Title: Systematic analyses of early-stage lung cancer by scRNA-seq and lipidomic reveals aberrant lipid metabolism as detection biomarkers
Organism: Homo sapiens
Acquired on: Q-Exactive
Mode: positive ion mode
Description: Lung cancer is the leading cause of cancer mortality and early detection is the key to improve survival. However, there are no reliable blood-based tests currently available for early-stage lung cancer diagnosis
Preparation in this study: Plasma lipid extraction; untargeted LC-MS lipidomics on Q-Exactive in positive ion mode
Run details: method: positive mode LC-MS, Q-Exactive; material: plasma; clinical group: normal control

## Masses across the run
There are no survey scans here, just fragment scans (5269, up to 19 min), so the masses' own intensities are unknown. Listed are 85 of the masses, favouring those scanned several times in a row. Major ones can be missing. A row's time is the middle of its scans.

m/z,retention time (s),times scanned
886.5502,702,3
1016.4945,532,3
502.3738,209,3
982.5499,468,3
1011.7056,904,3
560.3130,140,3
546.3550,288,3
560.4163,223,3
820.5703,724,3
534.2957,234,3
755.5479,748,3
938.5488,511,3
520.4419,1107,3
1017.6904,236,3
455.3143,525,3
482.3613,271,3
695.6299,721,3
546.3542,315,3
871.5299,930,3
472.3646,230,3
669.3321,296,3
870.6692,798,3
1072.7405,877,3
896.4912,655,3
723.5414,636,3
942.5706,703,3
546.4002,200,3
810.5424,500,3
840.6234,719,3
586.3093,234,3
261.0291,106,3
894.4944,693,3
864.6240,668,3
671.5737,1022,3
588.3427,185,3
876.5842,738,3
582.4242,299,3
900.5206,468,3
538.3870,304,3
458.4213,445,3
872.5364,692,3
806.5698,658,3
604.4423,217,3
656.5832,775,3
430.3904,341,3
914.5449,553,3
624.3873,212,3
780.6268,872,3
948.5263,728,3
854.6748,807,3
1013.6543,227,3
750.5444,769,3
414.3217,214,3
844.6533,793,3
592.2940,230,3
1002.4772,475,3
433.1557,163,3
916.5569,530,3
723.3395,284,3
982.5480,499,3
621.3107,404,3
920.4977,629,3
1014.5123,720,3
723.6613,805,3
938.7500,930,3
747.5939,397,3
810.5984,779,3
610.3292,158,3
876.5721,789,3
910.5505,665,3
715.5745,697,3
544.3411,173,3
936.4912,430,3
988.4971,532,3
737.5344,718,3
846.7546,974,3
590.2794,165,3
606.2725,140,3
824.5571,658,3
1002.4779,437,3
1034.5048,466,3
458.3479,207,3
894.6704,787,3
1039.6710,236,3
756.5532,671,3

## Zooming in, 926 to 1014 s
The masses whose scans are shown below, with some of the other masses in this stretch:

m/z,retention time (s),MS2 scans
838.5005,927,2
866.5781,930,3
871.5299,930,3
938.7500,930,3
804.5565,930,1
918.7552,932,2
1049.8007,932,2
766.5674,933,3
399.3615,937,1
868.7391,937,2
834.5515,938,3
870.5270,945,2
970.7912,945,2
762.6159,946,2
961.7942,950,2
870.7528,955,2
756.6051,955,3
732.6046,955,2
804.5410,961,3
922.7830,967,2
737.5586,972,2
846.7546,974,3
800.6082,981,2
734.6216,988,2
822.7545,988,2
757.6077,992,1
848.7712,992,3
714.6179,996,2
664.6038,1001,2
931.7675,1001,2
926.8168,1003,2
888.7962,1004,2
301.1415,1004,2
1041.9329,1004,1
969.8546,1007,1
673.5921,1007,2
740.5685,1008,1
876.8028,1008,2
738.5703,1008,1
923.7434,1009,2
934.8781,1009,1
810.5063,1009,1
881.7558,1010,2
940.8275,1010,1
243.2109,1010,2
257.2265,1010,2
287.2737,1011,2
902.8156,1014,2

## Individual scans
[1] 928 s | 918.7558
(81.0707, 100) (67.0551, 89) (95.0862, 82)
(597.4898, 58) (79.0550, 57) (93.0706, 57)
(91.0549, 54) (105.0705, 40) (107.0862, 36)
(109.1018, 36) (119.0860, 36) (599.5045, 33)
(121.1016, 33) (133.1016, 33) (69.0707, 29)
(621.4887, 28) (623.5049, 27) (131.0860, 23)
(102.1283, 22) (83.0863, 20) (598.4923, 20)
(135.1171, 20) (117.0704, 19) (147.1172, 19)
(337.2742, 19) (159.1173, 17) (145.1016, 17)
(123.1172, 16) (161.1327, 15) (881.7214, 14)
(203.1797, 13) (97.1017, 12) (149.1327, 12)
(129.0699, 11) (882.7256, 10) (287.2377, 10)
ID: The ion is C59H100NO6+. Confidence 0.99.
Peak assignments: m/z 67.0551 C5H7+; m/z 69.0707 C5H9+; m/z 79.0550 C6H7+; m/z 81.0707 C6H9+; m/z 83.0863 C6H11+; m/z 91.0549 C7H7+; m/z 93.0706 C7H9+; m/z 95.0862 C7H11+; m/z 97.1017 C7H13+; m/z 105.0705 C8H9+; m/z 107.0862 C8H11+; m/z 109.1018 C8H13+; m/z 117.0704 C9H9+; m/z 119.0860 C9H11+; m/z 121.1016 C9H13+; m/z 123.1172 C9H15+; m/z 129.0699 C10H9+; m/z 131.0860 C10H11+; m/z 133.1016 C10H13+; m/z 135.1171 C10H15+; m/z 145.1016 C11H13+; m/z 147.1172 C11H15+; m/z 149.1327 C11H17+; m/z 159.1173 C12H15+; m/z 161.1327 C12H17+; m/z 203.1797 C15H23+; m/z 287.2377 C20H31O+; m/z 337.2742 C21H37O3+; m/z 597.4898 C39H65O4+; m/z 599.5045 C39H67O4+; m/z 621.4887 C41H65O4+; m/z 623.5049 C41H67O4+

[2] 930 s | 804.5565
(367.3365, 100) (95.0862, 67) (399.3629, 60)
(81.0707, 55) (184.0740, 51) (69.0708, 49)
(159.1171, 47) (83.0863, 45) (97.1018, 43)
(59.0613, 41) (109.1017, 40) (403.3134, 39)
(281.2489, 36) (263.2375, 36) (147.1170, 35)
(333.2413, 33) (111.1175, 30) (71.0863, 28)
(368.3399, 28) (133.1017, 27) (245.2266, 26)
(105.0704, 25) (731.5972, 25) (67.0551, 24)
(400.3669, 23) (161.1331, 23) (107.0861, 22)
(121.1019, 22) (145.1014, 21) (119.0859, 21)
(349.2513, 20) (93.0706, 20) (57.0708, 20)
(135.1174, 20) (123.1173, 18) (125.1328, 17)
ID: PC 38:7, C46H78NO8P, [M+H]+; phosphatidylcholine by its class-specific fragments. Only the total of carbons and double bonds is known.
Peak assignments: m/z 57.0708 C4H9+; m/z 67.0551 C5H7+; m/z 69.0708 C5H9+; m/z 71.0863 C5H11+; m/z 81.0707 C6H9+; m/z 83.0863 C6H11+; m/z 93.0706 C7H9+; m/z 95.0862 C7H11+; m/z 97.1018 C7H13+; m/z 105.0704 C8H9+; m/z 107.0861 C8H11+; m/z 109.1017 C8H13+; m/z 111.1175 C8H15+; m/z 119.0859 C9H11+; m/z 121.1019 C9H13+; m/z 123.1173 C9H15+; m/z 125.1328 C9H17+; m/z 133.1017 C10H13+; m/z 135.1174 C10H15+; m/z 145.1014 C11H13+; m/z 147.1170 C11H15+; m/z 159.1171 C12H15+; m/z 161.1331 C12H17+; m/z 245.2266 C18H29+; m/z 263.2375 C18H31O+; m/z 281.2489 C18H33O2+; m/z 349.2513 C18H38O4P+; m/z 367.3365 C27H43+; m/z 399.3629 C28H47O+

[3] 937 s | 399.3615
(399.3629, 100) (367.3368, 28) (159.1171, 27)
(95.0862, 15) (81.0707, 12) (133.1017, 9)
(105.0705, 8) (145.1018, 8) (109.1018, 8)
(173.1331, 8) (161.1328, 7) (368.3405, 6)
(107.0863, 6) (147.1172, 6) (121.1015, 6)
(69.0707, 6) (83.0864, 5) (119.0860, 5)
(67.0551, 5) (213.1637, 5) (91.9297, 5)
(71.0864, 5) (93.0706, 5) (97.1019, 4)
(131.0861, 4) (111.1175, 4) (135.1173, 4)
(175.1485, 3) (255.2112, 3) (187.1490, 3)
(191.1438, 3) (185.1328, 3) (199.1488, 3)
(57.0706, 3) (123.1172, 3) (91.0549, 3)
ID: The ion is C28H47O+. Confidence 0.99.
Peak assignments: m/z 57.0706 C4H9+; m/z 67.0551 C5H7+; m/z 69.0707 C5H9+; m/z 71.0864 C5H11+; m/z 81.0707 C6H9+; m/z 83.0864 C6H11+; m/z 91.0549 C7H7+; m/z 93.0706 C7H9+; m/z 95.0862 C7H11+; m/z 97.1019 C7H13+; m/z 105.0705 C8H9+; m/z 107.0863 C8H11+; m/z 109.1018 C8H13+; m/z 111.1175 C8H15+; m/z 119.0860 C9H11+; m/z 121.1015 C9H13+; m/z 123.1172 C9H15+; m/z 131.0861 C10H11+; m/z 133.1017 C10H13+; m/z 135.1173 C10H15+; m/z 145.1018 C11H13+; m/z 147.1172 C11H15+; m/z 159.1171 C12H15+; m/z 161.1328 C12H17+; m/z 173.1331 C13H17+; m/z 175.1485 C13H19+; m/z 185.1328 C14H17+; m/z 187.1490 C14H19+; m/z 191.1438 C13H19O+; m/z 199.1488 C15H19+; m/z 213.1637 C16H21+; m/z 255.2112 C19H27+; m/z 367.3368 C27H43+ (loss of CH4O); m/z 399.3629 C28H47O+ (precursor)

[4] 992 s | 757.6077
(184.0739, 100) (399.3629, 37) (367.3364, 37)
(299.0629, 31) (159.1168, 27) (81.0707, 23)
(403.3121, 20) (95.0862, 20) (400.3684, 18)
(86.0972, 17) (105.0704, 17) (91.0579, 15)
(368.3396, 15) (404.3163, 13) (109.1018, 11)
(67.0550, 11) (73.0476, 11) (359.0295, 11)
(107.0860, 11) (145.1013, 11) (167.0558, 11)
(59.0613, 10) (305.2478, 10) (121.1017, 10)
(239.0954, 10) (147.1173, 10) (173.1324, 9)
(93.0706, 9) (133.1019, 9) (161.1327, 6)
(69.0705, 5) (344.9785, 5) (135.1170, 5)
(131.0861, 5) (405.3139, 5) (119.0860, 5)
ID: Fragments with one fitting formula: 147.1173 C11H15+, 133.1019 C10H13+, 131.0861 C10H11+, 121.1017 C9H13+, 119.0860 C9H11+, 109.1018 C8H13+, 107.0860 C8H11+, 105.0704 C8H9+, 95.0862 C7H11+, 93.0706 C7H9+, 86.0972 C5H12N+, 81.0707 C6H9+, 69.0705 C5H9+, 67.0550 C5H7+, 59.0613 C2H7N2+. No formula scored well. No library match.

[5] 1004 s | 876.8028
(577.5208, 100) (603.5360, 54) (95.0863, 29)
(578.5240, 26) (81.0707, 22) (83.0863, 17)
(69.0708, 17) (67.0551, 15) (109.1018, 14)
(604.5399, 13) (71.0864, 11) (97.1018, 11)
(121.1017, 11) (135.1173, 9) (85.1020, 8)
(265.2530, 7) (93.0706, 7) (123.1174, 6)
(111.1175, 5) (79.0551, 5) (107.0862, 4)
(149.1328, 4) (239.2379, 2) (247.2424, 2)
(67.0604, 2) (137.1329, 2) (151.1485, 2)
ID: triacylglycerol; TG 52:2; C55H102O6; [M+NH4]+. Sum composition; the individual chains are not resolved.
Peak assignments: m/z 67.0551 C5H7+; m/z 69.0708 C5H9+; m/z 71.0864 C5H11+; m/z 79.0551 C6H7+; m/z 81.0707 C6H9+; m/z 83.0863 C6H11+; m/z 85.1020 C6H13+; m/z 93.0706 C7H9+; m/z 95.0863 C7H11+; m/z 97.1018 C7H13+; m/z 107.0862 C8H11+; m/z 109.1018 C8H13+; m/z 111.1175 C8H15+; m/z 121.1017 C9H13+; m/z 123.1174 C9H15+; m/z 135.1173 C10H15+; m/z 149.1328 C11H17+; m/z 265.2530 C18H33O+; m/z 577.5208 C37H69O4+; m/z 603.5360 C39H71O4+

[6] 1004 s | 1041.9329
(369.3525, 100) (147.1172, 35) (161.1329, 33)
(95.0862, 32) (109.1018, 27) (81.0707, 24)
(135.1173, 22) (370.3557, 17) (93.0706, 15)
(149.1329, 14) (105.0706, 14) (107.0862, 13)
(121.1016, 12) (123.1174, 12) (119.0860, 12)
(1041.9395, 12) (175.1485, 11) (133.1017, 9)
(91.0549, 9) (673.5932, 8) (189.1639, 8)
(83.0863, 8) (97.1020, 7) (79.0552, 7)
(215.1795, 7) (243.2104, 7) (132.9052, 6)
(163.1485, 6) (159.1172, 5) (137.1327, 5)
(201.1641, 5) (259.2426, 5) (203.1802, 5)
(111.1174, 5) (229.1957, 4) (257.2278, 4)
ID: Fragments with one fitting formula: 161.1329 C12H17+, 159.1172 C12H15+, 149.1329 C11H17+, 147.1172 C11H15+, 135.1173 C10H15+, 133.1017 C10H13+, 123.1174 C9H15+, 121.1016 C9H13+, 119.0860 C9H11+, 109.1018 C8H13+, 107.0862 C8H11+, 105.0706 C8H9+, 97.1020 C7H13+, 95.0862 C7H11+, 93.0706 C7H9+, 91.0549 C7H7+, 83.0863 C6H11+, 81.0707 C6H9+, 79.0552 C6H7+. No formula scored well. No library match.

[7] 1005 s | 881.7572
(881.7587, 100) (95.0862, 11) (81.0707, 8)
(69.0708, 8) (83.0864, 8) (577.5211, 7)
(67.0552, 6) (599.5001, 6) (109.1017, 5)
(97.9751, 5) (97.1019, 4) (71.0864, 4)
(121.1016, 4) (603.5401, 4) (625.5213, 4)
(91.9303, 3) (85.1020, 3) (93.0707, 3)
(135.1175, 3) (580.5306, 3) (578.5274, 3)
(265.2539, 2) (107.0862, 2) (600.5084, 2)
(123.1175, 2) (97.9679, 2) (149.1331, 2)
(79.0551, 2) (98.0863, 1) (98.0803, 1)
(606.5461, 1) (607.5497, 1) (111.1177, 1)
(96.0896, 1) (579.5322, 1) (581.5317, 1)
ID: Elutes with scan 5, and the two masses fit one molecule, C55H102O6, as [M+NH4]+ there and [M+Na]+ here. The ion is then C55H102NaO6+.
Peak assignments: m/z 67.0552 C5H7+; m/z 69.0708 C5H9+; m/z 71.0864 C5H11+; m/z 79.0551 C6H7+; m/z 81.0707 C6H9+; m/z 83.0864 C6H11+; m/z 85.1020 C6H13+; m/z 93.0707 C7H9+; m/z 95.0862 C7H11+; m/z 97.1019 C7H13+; m/z 107.0862 C8H11+; m/z 109.1017 C8H13+; m/z 111.1177 C8H15+; m/z 121.1016 C9H13+; m/z 123.1175 C9H15+; m/z 135.1175 C10H15+; m/z 149.1331 C11H17+; m/z 265.2539 C18H33O+; m/z 599.5001 C37H68NaO4+; m/z 607.5497 C40H72NaO2+; m/z 625.5213 C39H70NaO4+; m/z 881.7587 C55H102NaO6+ (precursor)

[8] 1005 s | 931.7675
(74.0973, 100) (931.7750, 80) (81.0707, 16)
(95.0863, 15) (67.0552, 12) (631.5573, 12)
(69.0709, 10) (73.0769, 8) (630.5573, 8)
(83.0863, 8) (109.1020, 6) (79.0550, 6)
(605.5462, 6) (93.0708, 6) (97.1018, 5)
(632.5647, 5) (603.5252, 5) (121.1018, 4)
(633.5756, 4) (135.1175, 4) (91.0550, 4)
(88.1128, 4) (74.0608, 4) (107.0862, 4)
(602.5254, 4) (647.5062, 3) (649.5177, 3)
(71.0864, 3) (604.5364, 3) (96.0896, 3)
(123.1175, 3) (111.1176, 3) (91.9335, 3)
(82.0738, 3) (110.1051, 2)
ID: Ion formula probably C59H104NaO6+.

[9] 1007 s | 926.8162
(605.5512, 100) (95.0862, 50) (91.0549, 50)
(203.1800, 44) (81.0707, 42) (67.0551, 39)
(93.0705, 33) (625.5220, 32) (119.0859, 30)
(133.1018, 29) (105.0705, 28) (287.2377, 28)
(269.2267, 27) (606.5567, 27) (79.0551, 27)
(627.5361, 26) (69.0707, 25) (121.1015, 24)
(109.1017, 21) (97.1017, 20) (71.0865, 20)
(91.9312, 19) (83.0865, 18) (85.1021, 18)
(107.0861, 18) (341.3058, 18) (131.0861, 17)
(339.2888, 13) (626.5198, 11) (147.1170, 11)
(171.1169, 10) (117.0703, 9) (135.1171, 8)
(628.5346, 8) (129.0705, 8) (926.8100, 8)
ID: Level 3: TG 56:5 | C59H104O6 | [M+NH4]+.
Peak assignments: m/z 67.0551 C5H7+; m/z 69.0707 C5H9+; m/z 71.0865 C5H11+; m/z 79.0551 C6H7+; m/z 81.0707 C6H9+; m/z 83.0865 C6H11+; m/z 85.1021 C6H13+; m/z 91.0549 C7H7+; m/z 93.0705 C7H9+; m/z 95.0862 C7H11+; m/z 97.1017 C7H13+; m/z 105.0705 C8H9+; m/z 107.0861 C8H11+; m/z 109.1017 C8H13+; m/z 117.0703 C9H9+; m/z 119.0859 C9H11+; m/z 121.1015 C9H13+; m/z 129.0705 C10H9+; m/z 131.0861 C10H11+; m/z 133.1018 C10H13+; m/z 135.1171 C10H15+; m/z 147.1170 C11H15+; m/z 171.1169 C13H15+; m/z 203.1800 C15H23+; m/z 269.2267 C20H29+; m/z 287.2377 C20H31O+; m/z 339.2888 C21H39O3+; m/z 341.3058 C21H41O3+; m/z 605.5512 C39H73O4+; m/z 625.5220 C41H69O4+; m/z 626.5198 C40H68NO4+; m/z 627.5361 C41H71O4+; m/z 628.5346 C40H70NO4+

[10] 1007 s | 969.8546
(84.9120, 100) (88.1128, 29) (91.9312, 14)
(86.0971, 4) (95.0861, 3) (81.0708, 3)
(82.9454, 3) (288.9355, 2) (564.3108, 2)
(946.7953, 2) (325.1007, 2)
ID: Ion formula probably C61H113N2O6+. This ion alone may not settle the call. Much of the strong signal is not assigned to this ion.

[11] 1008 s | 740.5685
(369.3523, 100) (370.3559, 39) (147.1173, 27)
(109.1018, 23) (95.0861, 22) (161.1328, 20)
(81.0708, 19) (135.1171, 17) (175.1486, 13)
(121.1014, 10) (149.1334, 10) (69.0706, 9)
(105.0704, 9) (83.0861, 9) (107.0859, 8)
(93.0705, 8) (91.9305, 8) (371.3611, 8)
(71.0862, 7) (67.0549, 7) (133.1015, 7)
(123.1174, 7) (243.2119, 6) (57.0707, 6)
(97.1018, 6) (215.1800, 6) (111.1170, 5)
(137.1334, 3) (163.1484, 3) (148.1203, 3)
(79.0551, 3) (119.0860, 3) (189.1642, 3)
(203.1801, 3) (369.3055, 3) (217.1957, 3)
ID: Fragments with one fitting formula: 149.1334 C11H17+, 147.1173 C11H15+, 135.1171 C10H15+, 133.1015 C10H13+, 123.1174 C9H15+, 121.1014 C9H13+, 109.1018 C8H13+, 107.0859 C8H11+, 105.0704 C8H9+, 97.1018 C7H13+, 95.0861 C7H11+, 93.0705 C7H9+, 83.0861 C6H11+, 81.0708 C6H9+, 71.0862 C5H11+, 69.0706 C5H9+, 67.0549 C5H7+, 57.0707 C4H9+. No formula scored well. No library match.

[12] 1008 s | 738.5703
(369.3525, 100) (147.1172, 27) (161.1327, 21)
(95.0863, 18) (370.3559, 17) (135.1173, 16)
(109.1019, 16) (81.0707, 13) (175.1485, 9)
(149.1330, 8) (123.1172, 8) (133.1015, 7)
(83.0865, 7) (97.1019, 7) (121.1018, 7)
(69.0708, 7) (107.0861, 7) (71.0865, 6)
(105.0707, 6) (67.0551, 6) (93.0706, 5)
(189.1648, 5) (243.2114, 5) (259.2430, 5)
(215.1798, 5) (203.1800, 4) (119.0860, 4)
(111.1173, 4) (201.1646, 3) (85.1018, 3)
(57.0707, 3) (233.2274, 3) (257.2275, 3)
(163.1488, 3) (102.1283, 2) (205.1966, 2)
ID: Fragments with one fitting formula: 149.1330 C11H17+, 147.1172 C11H15+, 135.1173 C10H15+, 133.1015 C10H13+, 123.1172 C9H15+, 121.1018 C9H13+, 109.1019 C8H13+, 107.0861 C8H11+, 105.0707 C8H9+, 97.1019 C7H13+, 95.0863 C7H11+, 93.0706 C7H9+, 83.0865 C6H11+, 81.0707 C6H9+, 71.0865 C5H11+, 69.0708 C5H9+, 67.0551 C5H7+. Formula candidates: C46H76NO6+, score 0.30. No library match.

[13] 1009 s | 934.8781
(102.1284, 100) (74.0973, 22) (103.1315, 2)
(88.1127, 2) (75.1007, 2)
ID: Fragments with one fitting formula: 102.1284 C6H16N+, 74.0973 C4H12N+. No formula scored well. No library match.

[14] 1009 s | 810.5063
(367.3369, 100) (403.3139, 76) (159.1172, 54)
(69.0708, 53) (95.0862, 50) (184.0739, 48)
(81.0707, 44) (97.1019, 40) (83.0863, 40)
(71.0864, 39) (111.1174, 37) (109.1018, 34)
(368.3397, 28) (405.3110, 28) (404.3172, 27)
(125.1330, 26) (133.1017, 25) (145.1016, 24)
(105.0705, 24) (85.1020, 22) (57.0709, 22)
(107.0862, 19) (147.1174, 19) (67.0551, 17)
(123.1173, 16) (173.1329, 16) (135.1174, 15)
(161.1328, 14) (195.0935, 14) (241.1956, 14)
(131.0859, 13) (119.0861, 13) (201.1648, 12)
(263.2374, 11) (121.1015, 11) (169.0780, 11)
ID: Fragments with one fitting formula: 159.1172 C12H15+, 147.1174 C11H15+, 145.1016 C11H13+, 135.1174 C10H15+, 133.1017 C10H13+, 131.0859 C10H11+, 125.1330 C9H17+, 123.1173 C9H15+, 121.1015 C9H13+, 119.0861 C9H11+, 111.1174 C8H15+, 109.1018 C8H13+, 107.0862 C8H11+, 105.0705 C8H9+, 97.1019 C7H13+, 95.0862 C7H11+, 85.1020 C6H13+, 83.0863 C6H11+, 81.0707 C6H9+, 71.0864 C5H11+, 69.0708 C5H9+, 67.0551 C5H7+, 57.0709 C4H9+. No formula scored well. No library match.

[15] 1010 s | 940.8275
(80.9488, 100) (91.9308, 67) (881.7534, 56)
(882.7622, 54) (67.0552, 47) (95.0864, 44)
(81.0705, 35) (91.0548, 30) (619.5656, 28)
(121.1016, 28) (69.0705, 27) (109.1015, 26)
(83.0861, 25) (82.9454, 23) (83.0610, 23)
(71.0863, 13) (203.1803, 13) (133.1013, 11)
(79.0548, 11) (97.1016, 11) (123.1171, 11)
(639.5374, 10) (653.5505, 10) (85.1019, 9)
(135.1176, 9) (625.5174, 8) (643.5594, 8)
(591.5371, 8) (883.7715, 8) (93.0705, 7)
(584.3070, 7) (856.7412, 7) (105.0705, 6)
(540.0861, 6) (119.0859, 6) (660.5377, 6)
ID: Ion formula probably C60H110NO6+. A better scan would help confirm this. Confidence 0.71.
Peak assignments: m/z 67.0552 C5H7+; m/z 69.0705 C5H9+; m/z 71.0863 C5H11+; m/z 79.0548 C6H7+; m/z 81.0705 C6H9+; m/z 83.0861 C6H11+; m/z 85.1019 C6H13+; m/z 91.0548 C7H7+; m/z 93.0705 C7H9+; m/z 95.0864 C7H11+; m/z 97.1016 C7H13+; m/z 105.0705 C8H9+; m/z 109.1015 C8H13+; m/z 119.0859 C9H11+; m/z 121.1016 C9H13+; m/z 123.1171 C9H15+; m/z 133.1013 C10H13+; m/z 135.1176 C10H15+; m/z 203.1803 C15H23+; m/z 591.5371 C38H71O4+; m/z 619.5656 C40H75O4+; m/z 639.5374 C42H71O4+; m/z 653.5505 C43H73O4+; m/z 856.7412 C54H98NO6+ (loss of C6H12); m/z 882.7622 C56H100NO6+ (loss of C4H10)

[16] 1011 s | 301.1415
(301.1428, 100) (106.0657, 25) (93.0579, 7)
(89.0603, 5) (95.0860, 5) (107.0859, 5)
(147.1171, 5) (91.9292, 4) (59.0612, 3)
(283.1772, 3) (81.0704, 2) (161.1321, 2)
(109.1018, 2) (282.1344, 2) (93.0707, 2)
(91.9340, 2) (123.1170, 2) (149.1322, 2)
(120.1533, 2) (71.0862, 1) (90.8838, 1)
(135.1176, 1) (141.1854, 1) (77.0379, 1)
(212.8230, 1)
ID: Ion formula probably C16H22NaO4+. A better scan would help confirm this.

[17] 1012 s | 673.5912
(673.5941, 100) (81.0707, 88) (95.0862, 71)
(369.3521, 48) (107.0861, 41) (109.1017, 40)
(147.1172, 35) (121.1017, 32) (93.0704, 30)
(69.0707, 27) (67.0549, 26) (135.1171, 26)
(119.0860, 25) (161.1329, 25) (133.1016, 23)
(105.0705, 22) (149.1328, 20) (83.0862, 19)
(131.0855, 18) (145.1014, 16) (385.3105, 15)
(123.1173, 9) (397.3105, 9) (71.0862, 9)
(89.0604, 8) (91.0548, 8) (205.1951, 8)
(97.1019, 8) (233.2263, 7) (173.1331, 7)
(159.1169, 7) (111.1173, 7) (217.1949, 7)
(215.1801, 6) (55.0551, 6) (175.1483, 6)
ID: Likely the lipid CE 20:4 (C47H76O2, [M+H]+). Confidence 0.83.
Peak assignments: m/z 55.0551 C4H7+; m/z 67.0549 C5H7+; m/z 69.0707 C5H9+; m/z 71.0862 C5H11+; m/z 81.0707 C6H9+; m/z 83.0862 C6H11+; m/z 91.0548 C7H7+; m/z 93.0704 C7H9+; m/z 95.0862 C7H11+; m/z 97.1019 C7H13+; m/z 105.0705 C8H9+; m/z 107.0861 C8H11+; m/z 109.1017 C8H13+; m/z 111.1173 C8H15+; m/z 119.0860 C9H11+; m/z 121.1017 C9H13+; m/z 123.1173 C9H15+; m/z 131.0855 C10H11+; m/z 133.1016 C10H13+; m/z 135.1171 C10H15+; m/z 145.1014 C11H13+; m/z 147.1172 C11H15+; m/z 149.1328 C11H17+; m/z 159.1169 C12H15+; m/z 161.1329 C12H17+; m/z 173.1331 C13H17+; m/z 175.1483 C13H19+; m/z 205.1951 C15H25+; m/z 215.1801 C16H23+; m/z 217.1949 C16H25+; m/z 233.2263 C17H29+; m/z 369.3521 C27H45+; m/z 385.3105 C26H41O2+; m/z 397.3105 C27H41O2+; m/z 673.5941 C47H77O2+ (precursor)

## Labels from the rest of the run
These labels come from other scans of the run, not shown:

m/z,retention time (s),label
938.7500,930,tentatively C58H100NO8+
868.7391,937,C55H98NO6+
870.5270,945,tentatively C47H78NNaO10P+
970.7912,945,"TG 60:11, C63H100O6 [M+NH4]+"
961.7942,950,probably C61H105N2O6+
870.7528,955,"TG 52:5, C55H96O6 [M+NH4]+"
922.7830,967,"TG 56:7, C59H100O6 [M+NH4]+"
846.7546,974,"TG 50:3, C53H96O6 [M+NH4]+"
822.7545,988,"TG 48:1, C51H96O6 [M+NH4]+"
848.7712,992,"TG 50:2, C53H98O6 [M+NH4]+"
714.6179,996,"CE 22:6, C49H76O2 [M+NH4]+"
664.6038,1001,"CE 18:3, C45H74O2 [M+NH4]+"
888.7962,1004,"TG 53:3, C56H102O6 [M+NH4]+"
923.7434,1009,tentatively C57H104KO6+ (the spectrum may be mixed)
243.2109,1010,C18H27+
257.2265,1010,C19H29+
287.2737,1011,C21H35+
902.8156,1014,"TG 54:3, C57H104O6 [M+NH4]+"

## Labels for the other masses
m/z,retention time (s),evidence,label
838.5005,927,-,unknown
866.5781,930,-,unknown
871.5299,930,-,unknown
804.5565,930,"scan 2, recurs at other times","PC 38:7, C46H78NO8P [M+H]+ (perhaps background, or a peak's tail)"
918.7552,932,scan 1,C59H100NO6+
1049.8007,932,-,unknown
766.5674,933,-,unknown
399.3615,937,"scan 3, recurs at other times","C28H47O+ (perhaps background, or a peak's tail)"
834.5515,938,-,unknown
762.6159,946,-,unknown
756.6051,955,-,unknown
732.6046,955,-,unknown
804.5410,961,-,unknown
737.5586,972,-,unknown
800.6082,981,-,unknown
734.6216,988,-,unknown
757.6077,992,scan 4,unknown
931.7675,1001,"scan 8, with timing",probably [M+Na]+ of the molecule that gives 926.8168 (TG 56:5)
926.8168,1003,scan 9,"TG 56:5, C59H104O6 [M+NH4]+"
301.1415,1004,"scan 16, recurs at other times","tentatively C16H22NaO4+ (perhaps background, or a peak's tail)"
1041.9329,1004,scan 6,unknown
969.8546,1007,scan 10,tentatively C61H113N2O6+ (the spectrum may be mixed)
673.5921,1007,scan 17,"likely CE 20:4, C47H76O2 [M+H]+"
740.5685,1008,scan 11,unknown
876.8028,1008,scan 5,"TG 52:2, C55H102O6 [M+NH4]+"
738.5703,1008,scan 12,unknown
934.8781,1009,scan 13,unknown
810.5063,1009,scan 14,unknown
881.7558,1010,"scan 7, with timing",probably [M+Na]+ of the molecule that gives 876.8028 (TG 52:2)
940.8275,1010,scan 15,tentatively C60H110NO6+

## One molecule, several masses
- At 1003 s, 2 masses probably come from one molecule, TG 56:5 (C59H104O6): 926.8168 [M+NH4]+ and 931.7675 [M+Na]+.
- At 1008 s, 2 masses probably come from one molecule, TG 52:2 (C55H102O6): 876.8028 [M+NH4]+ and 881.7558 [M+Na]+.